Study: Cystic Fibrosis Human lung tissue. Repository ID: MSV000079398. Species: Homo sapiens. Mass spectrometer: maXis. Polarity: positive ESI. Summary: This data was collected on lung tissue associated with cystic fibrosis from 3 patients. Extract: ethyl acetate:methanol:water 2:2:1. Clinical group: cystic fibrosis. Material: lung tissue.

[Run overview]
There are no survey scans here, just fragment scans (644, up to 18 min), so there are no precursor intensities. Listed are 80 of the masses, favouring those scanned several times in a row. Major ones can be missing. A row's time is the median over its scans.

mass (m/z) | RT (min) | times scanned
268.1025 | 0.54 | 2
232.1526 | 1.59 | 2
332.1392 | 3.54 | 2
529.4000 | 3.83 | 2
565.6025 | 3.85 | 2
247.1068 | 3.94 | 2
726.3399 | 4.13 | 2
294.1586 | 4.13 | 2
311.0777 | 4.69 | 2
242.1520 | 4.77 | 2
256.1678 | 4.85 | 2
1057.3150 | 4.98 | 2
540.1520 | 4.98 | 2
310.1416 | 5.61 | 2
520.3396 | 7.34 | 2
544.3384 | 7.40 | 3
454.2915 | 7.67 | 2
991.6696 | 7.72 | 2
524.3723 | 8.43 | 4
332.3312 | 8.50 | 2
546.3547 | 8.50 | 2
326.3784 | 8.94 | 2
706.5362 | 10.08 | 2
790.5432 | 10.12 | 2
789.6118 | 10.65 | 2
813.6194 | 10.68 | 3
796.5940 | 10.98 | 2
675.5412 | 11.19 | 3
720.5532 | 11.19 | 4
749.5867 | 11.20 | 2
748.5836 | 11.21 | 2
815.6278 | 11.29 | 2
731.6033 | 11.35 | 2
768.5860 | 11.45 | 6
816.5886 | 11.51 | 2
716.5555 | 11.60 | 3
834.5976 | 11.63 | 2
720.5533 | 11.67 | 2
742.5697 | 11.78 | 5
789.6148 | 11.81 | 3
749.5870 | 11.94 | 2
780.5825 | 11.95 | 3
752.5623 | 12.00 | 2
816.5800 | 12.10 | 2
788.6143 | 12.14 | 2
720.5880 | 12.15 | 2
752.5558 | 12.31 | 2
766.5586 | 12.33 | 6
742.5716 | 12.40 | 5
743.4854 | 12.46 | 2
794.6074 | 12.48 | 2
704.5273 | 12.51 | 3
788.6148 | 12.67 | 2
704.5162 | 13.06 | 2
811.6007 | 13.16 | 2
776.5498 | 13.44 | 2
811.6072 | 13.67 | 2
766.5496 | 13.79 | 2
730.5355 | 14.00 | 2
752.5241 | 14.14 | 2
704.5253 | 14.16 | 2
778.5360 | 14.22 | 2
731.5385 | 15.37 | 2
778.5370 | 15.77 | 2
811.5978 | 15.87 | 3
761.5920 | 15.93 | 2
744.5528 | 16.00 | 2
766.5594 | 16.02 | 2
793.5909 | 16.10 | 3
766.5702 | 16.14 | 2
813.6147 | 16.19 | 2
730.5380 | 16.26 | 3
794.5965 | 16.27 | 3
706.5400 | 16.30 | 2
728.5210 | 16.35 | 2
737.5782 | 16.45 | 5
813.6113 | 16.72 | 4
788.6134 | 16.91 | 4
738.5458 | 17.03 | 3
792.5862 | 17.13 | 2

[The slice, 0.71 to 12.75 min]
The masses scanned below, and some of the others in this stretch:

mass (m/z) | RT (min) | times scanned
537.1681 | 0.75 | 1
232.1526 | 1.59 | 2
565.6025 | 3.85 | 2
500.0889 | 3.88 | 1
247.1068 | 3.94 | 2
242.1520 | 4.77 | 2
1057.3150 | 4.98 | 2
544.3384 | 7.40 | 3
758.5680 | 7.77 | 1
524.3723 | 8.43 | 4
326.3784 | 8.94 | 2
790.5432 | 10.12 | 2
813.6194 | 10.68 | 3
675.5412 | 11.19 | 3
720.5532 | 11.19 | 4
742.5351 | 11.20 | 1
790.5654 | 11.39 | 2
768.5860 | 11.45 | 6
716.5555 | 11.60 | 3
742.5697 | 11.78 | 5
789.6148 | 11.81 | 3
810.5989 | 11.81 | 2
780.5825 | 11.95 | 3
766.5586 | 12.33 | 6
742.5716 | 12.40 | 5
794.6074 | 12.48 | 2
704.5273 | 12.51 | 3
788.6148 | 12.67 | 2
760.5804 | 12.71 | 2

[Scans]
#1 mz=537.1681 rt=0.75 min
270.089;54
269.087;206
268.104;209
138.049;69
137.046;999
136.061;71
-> The ion is C20H25N8O10+. Likely class: Purine nucleosides.

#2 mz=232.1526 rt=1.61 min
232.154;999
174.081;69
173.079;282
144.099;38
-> The ion is C11H22NO4+.
Assigned peaks:
232.154: C11H22NO4+ precursor
173.079: C8H13O4+ loss of C3H9N

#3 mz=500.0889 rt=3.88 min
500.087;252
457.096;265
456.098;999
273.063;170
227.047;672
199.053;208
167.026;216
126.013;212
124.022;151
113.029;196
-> Losses from the precursor: CO2 to 456.098.

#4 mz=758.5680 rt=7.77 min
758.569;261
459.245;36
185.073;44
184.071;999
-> Likely formula C42H80NO8P ([M+H]+, ion C42H81NO8P+).

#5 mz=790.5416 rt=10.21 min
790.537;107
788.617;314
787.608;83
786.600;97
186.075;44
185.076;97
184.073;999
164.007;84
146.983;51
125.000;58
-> Best ion formula, uncertain: C45H77NO8P+.
Assigned peaks:
790.537: C45H77NO8P+ precursor
146.983: C4H4O4P+

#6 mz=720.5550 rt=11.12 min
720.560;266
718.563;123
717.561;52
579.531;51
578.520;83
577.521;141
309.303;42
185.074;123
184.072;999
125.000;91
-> The ion is C39H79NO8P+. Likely class: Glycerophospholipids.
Assigned peaks:
720.560: C39H79NO8P+ precursor
579.531: C37H71O4+
577.521: C37H69O4+

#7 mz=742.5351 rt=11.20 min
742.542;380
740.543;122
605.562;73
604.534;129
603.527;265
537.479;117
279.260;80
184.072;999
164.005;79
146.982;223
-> The ion is C39H78NNaO8P+. Likely class: Glycerophospholipids. This ion alone may not settle the call.
Assigned peaks:
742.542: C39H78NNaO8P+ precursor
605.562: C36H78O4P+
604.534: C38H70NO4+

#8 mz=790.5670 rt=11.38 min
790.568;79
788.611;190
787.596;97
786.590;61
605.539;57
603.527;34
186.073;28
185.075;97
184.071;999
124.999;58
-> The ion is C44H82NNaO7P+. Likely class: Glycerophospholipids. This ion alone may not settle the call.

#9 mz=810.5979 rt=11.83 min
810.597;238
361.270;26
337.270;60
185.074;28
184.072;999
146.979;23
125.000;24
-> [M+H]+ of PC 38:4, C46H84NO8P.
Assigned peaks:
810.597: C46H85NO8P+ precursor
337.270: C21H37O3+

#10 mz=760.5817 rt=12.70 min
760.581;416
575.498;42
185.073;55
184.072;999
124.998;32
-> Likely formula C42H82NO8P ([M+H]+, ion C42H83NO8P+).
Assigned peaks:
760.581: C42H83NO8P+ precursor
575.498: C37H67O4+

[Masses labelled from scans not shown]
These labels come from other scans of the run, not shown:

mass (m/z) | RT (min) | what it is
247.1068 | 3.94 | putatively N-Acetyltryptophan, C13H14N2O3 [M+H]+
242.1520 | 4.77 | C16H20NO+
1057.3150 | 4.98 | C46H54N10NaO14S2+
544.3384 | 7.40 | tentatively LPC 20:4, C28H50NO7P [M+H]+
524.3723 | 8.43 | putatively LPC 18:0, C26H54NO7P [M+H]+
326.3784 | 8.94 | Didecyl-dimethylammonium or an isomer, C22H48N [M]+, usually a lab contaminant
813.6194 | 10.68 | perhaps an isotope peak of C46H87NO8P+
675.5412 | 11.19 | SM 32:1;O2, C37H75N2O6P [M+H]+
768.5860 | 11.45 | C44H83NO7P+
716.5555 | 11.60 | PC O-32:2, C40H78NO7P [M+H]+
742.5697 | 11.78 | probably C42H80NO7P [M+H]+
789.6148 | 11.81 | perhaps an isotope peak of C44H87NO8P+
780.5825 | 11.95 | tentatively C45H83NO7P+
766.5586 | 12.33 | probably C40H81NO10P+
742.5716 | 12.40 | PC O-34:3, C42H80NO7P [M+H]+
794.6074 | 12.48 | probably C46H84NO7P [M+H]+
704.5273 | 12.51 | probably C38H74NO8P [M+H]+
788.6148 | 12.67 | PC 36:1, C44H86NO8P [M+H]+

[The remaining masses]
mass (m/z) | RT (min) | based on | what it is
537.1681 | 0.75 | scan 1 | C20H25N8O10+
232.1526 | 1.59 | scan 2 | C11H22NO4+
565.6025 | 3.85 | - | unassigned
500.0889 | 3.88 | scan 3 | unassigned
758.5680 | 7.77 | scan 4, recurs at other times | probably C42H80NO8P [M+H]+ (perhaps background, or a peak's tail)
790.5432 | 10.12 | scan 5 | tentatively C45H77NO8P+
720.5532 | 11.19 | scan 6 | C39H79NO8P+
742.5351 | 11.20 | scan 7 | probably C39H78NNaO8P+
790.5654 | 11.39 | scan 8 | probably C44H82NNaO7P+
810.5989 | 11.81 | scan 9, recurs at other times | PC 38:4, C46H84NO8P [M+H]+ (perhaps background, or a peak's tail)
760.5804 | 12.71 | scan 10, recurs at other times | probably C42H82NO8P [M+H]+ (perhaps background, or a peak's tail)